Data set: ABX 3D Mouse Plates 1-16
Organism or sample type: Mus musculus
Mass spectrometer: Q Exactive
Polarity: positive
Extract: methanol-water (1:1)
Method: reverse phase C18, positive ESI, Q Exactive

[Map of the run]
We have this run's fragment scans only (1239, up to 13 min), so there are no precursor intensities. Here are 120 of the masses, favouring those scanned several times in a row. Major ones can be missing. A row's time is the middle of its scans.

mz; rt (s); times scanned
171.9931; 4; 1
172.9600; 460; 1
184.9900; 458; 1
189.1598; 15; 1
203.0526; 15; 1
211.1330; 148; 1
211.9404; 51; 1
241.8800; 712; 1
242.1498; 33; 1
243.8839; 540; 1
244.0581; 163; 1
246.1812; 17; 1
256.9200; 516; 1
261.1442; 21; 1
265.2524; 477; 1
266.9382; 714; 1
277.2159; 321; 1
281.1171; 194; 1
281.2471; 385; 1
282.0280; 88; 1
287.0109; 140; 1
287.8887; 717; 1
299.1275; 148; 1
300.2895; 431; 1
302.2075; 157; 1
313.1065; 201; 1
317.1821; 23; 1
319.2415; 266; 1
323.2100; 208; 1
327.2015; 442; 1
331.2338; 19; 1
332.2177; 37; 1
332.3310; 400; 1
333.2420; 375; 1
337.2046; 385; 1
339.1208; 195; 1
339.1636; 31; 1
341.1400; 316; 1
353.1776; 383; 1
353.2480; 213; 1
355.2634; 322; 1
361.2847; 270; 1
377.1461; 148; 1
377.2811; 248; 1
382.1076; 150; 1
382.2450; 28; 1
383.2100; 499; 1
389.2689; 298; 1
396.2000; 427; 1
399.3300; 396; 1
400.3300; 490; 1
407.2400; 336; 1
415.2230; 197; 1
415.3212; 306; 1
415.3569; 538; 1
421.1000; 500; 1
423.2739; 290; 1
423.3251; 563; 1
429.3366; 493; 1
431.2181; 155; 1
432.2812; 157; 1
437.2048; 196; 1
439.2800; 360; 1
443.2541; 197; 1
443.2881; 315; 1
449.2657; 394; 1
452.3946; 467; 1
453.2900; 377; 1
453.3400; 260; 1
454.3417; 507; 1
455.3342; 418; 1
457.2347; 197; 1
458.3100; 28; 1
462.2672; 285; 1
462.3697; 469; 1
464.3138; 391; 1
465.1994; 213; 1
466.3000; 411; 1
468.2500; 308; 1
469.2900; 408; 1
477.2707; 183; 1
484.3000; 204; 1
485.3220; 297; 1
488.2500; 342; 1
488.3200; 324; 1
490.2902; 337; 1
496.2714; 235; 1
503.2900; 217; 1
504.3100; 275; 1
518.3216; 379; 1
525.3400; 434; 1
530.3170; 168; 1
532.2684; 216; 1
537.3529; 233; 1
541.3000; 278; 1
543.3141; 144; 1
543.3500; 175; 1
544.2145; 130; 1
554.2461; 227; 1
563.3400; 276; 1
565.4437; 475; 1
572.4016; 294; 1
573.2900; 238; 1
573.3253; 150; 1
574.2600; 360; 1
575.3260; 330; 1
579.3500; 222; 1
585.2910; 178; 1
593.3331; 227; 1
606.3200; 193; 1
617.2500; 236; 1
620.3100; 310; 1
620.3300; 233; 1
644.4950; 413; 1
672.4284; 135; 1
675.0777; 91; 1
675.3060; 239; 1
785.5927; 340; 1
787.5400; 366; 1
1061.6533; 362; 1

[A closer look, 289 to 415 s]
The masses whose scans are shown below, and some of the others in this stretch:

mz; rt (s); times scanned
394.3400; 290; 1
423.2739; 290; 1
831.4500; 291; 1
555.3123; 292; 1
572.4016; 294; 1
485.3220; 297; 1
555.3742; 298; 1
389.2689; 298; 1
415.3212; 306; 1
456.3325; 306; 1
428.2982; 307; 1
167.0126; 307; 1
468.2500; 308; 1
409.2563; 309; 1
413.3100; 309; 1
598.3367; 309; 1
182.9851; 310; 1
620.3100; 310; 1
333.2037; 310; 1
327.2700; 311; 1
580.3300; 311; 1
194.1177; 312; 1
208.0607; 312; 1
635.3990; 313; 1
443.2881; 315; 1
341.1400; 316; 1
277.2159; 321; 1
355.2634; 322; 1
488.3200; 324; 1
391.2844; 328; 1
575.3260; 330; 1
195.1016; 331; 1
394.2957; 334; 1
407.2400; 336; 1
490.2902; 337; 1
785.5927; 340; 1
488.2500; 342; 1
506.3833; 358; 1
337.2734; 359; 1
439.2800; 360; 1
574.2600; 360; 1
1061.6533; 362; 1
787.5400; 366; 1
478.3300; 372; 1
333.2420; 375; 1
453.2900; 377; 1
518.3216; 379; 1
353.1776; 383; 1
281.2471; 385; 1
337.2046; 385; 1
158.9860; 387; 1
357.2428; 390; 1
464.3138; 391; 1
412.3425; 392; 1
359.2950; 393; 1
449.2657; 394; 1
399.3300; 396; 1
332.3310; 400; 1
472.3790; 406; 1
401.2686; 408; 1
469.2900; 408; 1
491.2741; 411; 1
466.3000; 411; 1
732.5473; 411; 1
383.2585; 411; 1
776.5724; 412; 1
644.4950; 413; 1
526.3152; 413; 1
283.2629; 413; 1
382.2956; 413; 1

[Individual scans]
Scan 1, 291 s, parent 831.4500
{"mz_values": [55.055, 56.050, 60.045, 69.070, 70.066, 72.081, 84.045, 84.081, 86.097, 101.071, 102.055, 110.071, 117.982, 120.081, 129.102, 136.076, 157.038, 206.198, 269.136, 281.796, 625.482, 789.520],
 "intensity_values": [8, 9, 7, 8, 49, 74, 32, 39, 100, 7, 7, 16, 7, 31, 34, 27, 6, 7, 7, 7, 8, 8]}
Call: Low-mass fragments fit 136.076 C8H10NO+, 120.081 C8H10N+, 110.071 C5H8N3+, 102.055 C4H8NO2+, 101.071 C4H9N2O+, 86.097 C5H12N+, 84.081 C5H10N+, 84.045 C4H6NO+, 72.081 C4H10N+, 70.066 C4H8N+, 69.070 C5H9+, 60.045 C2H6NO+, 56.050 C3H6N+, 55.055 C4H7+. Possible markers: 136.076 (tyrosine immonium), 120.081 (phenylalanine immonium), 110.071 (histidine immonium).

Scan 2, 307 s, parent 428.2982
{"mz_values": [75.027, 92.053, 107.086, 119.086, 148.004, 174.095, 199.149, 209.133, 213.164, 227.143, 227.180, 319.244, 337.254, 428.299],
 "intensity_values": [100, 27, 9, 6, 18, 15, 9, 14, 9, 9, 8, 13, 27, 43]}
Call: Ion formula probably C27H42NOS+. (p = 0.51).
Ranked candidates for C27H45NO3S [M+H-2H2O]+: CSCCNC(=O)CCC(C)C1CCC2C3C=CC4CC(O)CCC4(C)C3CC(O)C12C (in silico) 0.19; none of these 0.81
Annotated peaks: 75.027 C3H7S+; 92.053 C3H10NS+; 107.086 C8H11+; 119.086 C9H11+; 174.095 C8H16NOS+; 199.149 C15H19+; 209.133 C16H17+; 213.164 C16H21+; 227.143 C16H19O+; 227.180 C17H23+; 319.244 C24H31+; 337.254 C24H33O+ loss of C3H9NS; 428.299 C27H42NOS+ (precursor)

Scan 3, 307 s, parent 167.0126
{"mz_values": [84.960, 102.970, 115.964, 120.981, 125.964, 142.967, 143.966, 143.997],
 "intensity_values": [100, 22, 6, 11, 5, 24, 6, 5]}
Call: Likely inorganic or metal-containing ion. (p = 0.80)

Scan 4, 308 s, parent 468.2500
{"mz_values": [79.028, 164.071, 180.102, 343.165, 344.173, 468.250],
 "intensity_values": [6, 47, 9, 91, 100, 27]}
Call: Formula candidates: C26H34N3O5+ 0.12.

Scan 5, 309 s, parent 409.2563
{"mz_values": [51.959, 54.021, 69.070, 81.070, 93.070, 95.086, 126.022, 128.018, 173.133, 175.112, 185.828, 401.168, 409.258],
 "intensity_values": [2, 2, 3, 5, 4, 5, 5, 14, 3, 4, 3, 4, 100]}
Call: Ion formula probably C21H38NaO6+. Another ion of the same compound would help confirm this.

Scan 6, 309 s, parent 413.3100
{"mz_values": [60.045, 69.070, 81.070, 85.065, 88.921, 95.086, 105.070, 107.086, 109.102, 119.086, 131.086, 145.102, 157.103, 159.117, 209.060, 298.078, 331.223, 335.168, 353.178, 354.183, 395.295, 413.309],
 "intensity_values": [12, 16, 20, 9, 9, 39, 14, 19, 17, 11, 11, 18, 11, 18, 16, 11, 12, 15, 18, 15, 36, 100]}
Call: Low-mass fragments fit 159.117 C12H15+, 145.102 C11H13+, 131.086 C10H11+, 119.086 C9H11+, 109.102 C8H13+, 107.086 C8H11+, 105.070 C8H9+, 95.086 C7H11+, 85.065 C5H9O+, 81.070 C6H9+, 69.070 C5H9+, 60.045 C2H6NO+.

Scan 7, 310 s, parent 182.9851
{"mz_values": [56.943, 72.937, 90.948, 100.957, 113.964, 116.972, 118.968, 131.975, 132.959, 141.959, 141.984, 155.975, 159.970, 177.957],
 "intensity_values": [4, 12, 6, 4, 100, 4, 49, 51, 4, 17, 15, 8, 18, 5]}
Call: Likely inorganic or metal-containing ion. (p = 0.80)

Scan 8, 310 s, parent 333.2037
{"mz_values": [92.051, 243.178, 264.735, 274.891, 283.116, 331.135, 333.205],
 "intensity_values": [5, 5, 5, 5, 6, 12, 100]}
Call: Ion formula probably C18H30NaO4+. This scan alone may not settle the call.

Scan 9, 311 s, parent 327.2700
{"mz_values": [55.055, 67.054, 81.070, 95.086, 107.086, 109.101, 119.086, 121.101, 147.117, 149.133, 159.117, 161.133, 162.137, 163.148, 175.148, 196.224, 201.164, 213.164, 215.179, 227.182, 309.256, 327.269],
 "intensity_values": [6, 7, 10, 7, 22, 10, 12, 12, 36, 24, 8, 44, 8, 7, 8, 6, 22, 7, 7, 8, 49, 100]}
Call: The ion is C23H35O+. (p = 1.00).
Ranked candidates for C23H34O [M+H]+: C=C1C=CCC23CCC4C(CCC5CC(O)CCC54C)C2CCC13 0.07; C#CC(C)C1CCC2C3CC=C4CC(O)CCC4(C)C3CCC12C 0.06; CC1CC(O)CC2CCC3=C4CCC5CCCCC5C4=CCC3C12 0.03; none of these 0.84
Annotated peaks: 55.055 C4H7+; 67.054 C5H7+; 81.070 C6H9+; 95.086 C7H11+; 107.086 C8H11+; 109.101 C8H13+; 119.086 C9H11+; 121.101 C9H13+; 147.117 C11H15+; 149.133 C11H17+; 159.117 C12H15+; 161.133 C12H17+; 163.148 C12H19+; 175.148 C13H19+; 201.164 C15H21+; 213.164 C16H21+; 215.179 C16H23+; 327.269 C23H35O+ (precursor)

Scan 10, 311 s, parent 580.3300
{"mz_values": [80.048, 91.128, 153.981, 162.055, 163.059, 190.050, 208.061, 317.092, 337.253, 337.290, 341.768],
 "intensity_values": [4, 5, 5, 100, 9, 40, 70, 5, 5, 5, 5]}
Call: Formula candidates: C31H50NO7S+ 0.31.

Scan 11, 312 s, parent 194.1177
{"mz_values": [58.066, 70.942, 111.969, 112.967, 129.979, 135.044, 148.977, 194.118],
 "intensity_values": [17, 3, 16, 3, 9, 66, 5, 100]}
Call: The ion is C11H16NO2+. This scan alone may not settle the call. (p = 0.97).
Ranked candidates for C11H16NO2 [M]+: (4-carboxyphenyl)methyl-trimethylazanium, C[N+](C)(C)Cc1ccc(C(=O)O)cc1 0.47; none of these 0.53
Annotated peaks: 58.066 C3H8N+; 135.044 C8H7O2+ loss of C3H9N; 194.118 C11H16NO2+ (precursor)

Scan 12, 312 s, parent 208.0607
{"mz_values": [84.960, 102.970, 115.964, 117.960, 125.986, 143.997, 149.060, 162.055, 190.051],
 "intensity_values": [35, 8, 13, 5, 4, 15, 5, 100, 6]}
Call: Ion formula probably C10H10NO4+. The call may need more than this one scan. (p = 0.83).
Annotated peaks: 149.060 C9H9O2+ loss of CHNO2; 162.055 C9H8NO2+ loss of CH2O2; 190.051 C10H8NO3+ loss of H2O

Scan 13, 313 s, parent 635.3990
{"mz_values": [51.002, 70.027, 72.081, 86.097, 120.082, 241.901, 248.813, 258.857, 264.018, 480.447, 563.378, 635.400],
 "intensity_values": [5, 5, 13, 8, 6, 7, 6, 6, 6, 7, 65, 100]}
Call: Low-mass fragments fit 120.082 C8H10N+, 86.097 C5H12N+, 72.081 C4H10N+.

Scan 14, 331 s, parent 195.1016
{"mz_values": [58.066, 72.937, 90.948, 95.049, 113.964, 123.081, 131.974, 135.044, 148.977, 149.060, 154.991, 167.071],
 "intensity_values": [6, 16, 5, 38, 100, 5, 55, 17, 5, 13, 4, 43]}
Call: C11H15O3+; most likely C11H14O3 as [M+H]+. No structure assigned. Some main peaks are unassigned, so the spectrum may be mixed.

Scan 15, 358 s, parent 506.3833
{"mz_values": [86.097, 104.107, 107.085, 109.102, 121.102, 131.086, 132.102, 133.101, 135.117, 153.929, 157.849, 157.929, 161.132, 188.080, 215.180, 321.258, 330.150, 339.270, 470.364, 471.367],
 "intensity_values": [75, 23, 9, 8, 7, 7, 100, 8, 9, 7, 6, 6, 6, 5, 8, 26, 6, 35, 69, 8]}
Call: C30H52NO5+; most likely C30H51NO5 as [M+H]+. No structure assigned. (p = 0.95). Likely class: Steroids and steroid derivatives.
Ranked candidates for C30H51NO5 [M+H]+: leucinodeoxycholic acid, CC(C)CC(NC(=O)CCC(C)C1CCC2C3CCC4CC(O)CCC4(C)C3CC(O)C12C)C(=O)O 0.49; Ile-DCA, CCC(C)C(NC(=O)CCC(C)C1CCC2C3CCC4CC(O)CCC4(C)C3CC(O)C12C)C(=O)O 0.11; Leucine conjugated chenodeoxycholic acid, CC(C)CC(NC(=O)CCC(C)C1CCC2C3C(O)CC4CC(O)CCC4(C)C3CCC12C)C(=O)O 0.03; none of these 0.37
Annotated peaks: 86.097 C5H12N+; 104.107 C5H14NO+; 107.085 C8H11+; 109.102 C8H13+; 121.102 C9H13+; 131.086 C10H11+; 132.102 C6H14NO2+; 133.101 C10H13+; 135.117 C10H15+; 161.132 C12H17+; 215.180 C16H23+; 470.364 C30H48NO3+ loss of 2 H2O

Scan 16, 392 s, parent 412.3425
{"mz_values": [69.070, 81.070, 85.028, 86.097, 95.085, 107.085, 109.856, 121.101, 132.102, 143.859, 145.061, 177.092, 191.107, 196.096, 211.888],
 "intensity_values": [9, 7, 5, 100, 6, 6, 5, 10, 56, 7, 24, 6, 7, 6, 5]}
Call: The ion is C24H46NO4+. (p = 1.00). Likely class: Carboxylic acids and derivatives.
Annotated peaks: 69.070 C5H9+; 81.070 C6H9+; 85.028 C4H5O2+; 86.097 C5H12N+; 95.085 C7H11+; 107.085 C8H11+; 121.101 C9H13+; 132.102 C6H14NO2+; 177.092 C11H13O2+; 191.107 C12H15O2+; 196.096 C10H14NO3+

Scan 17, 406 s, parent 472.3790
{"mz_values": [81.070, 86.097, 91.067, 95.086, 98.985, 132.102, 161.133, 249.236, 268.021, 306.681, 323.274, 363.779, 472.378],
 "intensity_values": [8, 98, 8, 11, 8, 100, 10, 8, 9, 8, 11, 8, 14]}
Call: Formula candidates: C30H50NO3+ 0.64. If right, neutral C30H49NO3, [M+H]+. If C30H50NO3+: peaks explained: 323.274 C24H35+, 161.133 C12H17+, 132.102 C6H14NO2+, 95.086 C7H11+, 86.097 C5H12N+, 81.070 C6H9+.

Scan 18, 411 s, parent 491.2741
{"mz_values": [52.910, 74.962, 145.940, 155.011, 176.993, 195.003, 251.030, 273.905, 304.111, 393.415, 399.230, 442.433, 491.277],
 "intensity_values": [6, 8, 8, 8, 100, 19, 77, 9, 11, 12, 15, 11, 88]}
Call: A weak lead: LPG O-16:1, C22H45O8P, [M+Na]+. (p = 0.68).
Annotated peaks: 176.993 C3H7NaO5P+; 195.003 C3H9NaO6P+; 251.030 C6H13NaO7P+; 399.230 C21H36O5P+; 491.277 C22H45NaO8P+ (precursor)

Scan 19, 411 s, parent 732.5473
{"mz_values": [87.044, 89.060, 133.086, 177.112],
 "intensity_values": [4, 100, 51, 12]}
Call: [M+NH4]+ of C36H74O13; a weak lead is CCCCCCCCCCCCOCCOCCOCCOCCOCCOCCOCCOCCOCCOCCOCCOCCO or something close to it. (p = 0.59).
Annotated peaks: 87.044 C4H7O2+; 89.060 C4H9O2+; 133.086 C6H13O3+; 177.112 C8H17O4+

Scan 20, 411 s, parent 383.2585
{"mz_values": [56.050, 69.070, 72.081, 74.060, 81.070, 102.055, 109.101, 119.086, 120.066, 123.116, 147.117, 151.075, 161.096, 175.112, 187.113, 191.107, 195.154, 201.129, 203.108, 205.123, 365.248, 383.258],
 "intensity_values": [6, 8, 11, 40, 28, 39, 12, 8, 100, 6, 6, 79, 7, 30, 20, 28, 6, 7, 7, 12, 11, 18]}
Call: Ion formula probably C25H35O3+. (p = 0.90).
Annotated peaks: 69.070 C5H9+; 81.070 C6H9+; 109.101 C8H13+; 119.086 C9H11+; 123.116 C9H15+; 147.117 C11H15+; 151.075 C9H11O2+; 161.096 C11H13O+; 175.112 C12H15O+; 187.113 C13H15O+; 191.107 C12H15O2+; 201.129 C14H17O+; 205.123 C13H17O2+; 365.248 C25H33O2+ loss of H2O; 383.258 C25H35O3+ (precursor)

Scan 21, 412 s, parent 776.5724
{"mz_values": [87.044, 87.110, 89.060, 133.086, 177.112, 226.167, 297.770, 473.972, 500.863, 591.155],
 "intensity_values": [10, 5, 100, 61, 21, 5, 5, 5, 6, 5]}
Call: Ion formula probably C38H82NO14+. (p = 0.50). Likely class: Organooxygen compounds.
Ranked candidates for C38H78O14 [M+NH4]+: CCCCCCCCCCCCOCCOCCOCCOCCOCCOCCOCCOCCOCCOCCOCCOCCOCCO 0.42; none of these 0.58
Annotated peaks: 87.044 C4H7O2+; 89.060 C4H9O2+; 133.086 C6H13O3+; 177.112 C8H17O4+

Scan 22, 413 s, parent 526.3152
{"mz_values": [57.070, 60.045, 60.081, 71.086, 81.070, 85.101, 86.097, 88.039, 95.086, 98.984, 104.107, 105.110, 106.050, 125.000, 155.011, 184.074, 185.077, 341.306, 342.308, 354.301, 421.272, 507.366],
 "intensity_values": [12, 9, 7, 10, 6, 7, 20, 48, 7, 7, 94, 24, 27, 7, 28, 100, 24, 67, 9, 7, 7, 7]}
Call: A weak lead: LPS 18:0, C24H48NO9P, [M+H]+. (p = 0.66).
Annotated peaks: 57.070 C4H9+; 60.045 C2H6NO+; 60.081 C3H10N+; 71.086 C5H11+; 81.070 C6H9+; 85.101 C6H13+; 86.097 C5H12N+; 88.039 C3H6NO2+; 95.086 C7H11+; 98.984 H4O4P+; 104.107 C5H14NO+; 106.050 C3H8NO3+; 125.000 C2H6O4P+; 155.011 C3H8O5P+; 184.074 C5H15NO4P+; 341.306 C21H41O3+; 354.301 C21H40NO3+; 421.272 C21H42O6P+

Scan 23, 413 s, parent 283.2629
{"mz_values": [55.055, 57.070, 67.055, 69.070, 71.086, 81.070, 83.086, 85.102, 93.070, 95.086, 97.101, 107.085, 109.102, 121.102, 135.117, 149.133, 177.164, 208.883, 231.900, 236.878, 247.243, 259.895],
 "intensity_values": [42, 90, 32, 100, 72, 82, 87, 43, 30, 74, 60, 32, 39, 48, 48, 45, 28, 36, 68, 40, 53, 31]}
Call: Tentative: FA 18:1 (C18H34O2, [M+H]+).
Annotated peaks: 55.055 C4H7+; 57.070 C4H9+; 67.055 C5H7+; 69.070 C5H9+; 71.086 C5H11+; 81.070 C6H9+; 83.086 C6H11+; 85.102 C6H13+; 93.070 C7H9+; 95.086 C7H11+; 97.101 C7H13+; 107.085 C8H11+; 109.102 C8H13+; 121.102 C9H13+; 135.117 C10H15+; 149.133 C11H17+; 247.243 C18H31+ loss of 2 H2O

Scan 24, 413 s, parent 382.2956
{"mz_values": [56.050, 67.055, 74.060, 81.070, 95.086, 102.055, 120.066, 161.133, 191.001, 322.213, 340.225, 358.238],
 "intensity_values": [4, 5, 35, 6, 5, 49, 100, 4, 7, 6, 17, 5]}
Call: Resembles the [M+H]+ spectrum of FA 17:1 amide of threonine (m/z 370.2952); the precursor differs by +C. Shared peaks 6, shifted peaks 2. So [M+H]+ of C22H39NO4. The scaffold is a hypothesis.
Annotated peaks: 56.050 C3H6N+; 67.055 C5H7+; 74.060 C3H8NO+; 81.070 C6H9+; 95.086 C7H11+; 102.055 C4H8NO2+; 120.066 C4H10NO3+

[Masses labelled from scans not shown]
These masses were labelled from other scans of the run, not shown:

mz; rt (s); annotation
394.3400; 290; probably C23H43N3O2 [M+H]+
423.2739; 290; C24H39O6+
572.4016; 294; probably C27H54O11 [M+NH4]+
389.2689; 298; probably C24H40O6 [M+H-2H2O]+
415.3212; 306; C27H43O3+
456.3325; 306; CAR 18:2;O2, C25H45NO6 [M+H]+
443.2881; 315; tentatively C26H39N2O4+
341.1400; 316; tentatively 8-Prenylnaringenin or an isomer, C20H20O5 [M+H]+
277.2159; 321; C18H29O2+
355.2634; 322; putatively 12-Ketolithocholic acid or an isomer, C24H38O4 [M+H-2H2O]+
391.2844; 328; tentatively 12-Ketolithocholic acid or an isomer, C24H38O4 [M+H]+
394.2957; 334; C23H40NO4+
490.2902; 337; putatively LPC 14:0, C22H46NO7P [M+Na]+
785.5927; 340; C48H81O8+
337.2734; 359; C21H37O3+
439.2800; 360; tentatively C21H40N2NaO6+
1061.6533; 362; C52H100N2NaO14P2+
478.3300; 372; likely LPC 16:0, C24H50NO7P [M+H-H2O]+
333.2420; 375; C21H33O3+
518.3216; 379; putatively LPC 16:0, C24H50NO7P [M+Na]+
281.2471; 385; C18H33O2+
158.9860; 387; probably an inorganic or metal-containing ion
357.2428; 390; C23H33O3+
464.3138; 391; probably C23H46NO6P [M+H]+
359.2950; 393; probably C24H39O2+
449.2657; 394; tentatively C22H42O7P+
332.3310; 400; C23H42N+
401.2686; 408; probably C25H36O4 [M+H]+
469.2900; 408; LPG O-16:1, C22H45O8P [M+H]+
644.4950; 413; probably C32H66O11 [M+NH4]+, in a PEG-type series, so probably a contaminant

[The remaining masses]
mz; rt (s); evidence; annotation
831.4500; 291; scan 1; unknown
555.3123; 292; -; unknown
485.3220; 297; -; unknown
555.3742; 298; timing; probably [M+H]+ of the molecule that gives 572.4016 (C27H54O11)
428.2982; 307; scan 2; tentatively C27H42NOS+
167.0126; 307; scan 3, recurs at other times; probably an inorganic or metal-containing ion (perhaps background, or a peak's tail)
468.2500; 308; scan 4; unknown
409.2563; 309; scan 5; tentatively C21H38NaO6+
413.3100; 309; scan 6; unknown
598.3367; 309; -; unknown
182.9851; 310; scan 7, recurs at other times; probably an inorganic or metal-containing ion (perhaps background, or a peak's tail)
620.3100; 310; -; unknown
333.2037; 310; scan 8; tentatively C18H30NaO4+
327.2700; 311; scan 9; C23H35O+
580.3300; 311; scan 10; unknown
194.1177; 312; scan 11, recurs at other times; probably C11H16NO2+ (perhaps background, or a peak's tail)
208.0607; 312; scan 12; tentatively C10H10NO4+
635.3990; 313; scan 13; unknown
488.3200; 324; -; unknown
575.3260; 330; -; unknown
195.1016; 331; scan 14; probably C11H14O3 [M+H]+ (the spectrum may be mixed)
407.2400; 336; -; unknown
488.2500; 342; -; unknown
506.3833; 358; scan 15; probably C30H51NO5 [M+H]+
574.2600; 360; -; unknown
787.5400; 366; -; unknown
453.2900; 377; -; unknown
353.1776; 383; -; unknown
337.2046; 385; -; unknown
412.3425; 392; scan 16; C24H46NO4+
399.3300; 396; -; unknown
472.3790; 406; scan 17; unknown
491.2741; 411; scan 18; tentatively LPG O-16:1, C22H45O8P [M+Na]+
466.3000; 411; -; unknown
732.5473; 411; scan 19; tentatively CCCCCCCCCCCCOCCOCCOCCOCCOCCOCCOCCOCCOCCOCCOCCOCCO or an isomer, C36H74O13 [M+NH4]+, usually a lab contaminant
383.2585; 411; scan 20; tentatively C25H35O3+
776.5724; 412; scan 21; tentatively C38H82NO14+, in a PEG-type series, so probably a contaminant
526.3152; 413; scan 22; tentatively LPS 18:0, C24H48NO9P [M+H]+
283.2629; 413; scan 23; tentatively FA 18:1 or an isomer, C18H34O2 [M+H]+
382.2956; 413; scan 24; probably C22H39NO4 [M+H]+

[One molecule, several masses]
- At 294 s, 2 masses probably come from one molecule, C27H54O11: 572.4016 [M+NH4]+ and 555.3742 [M+H]+.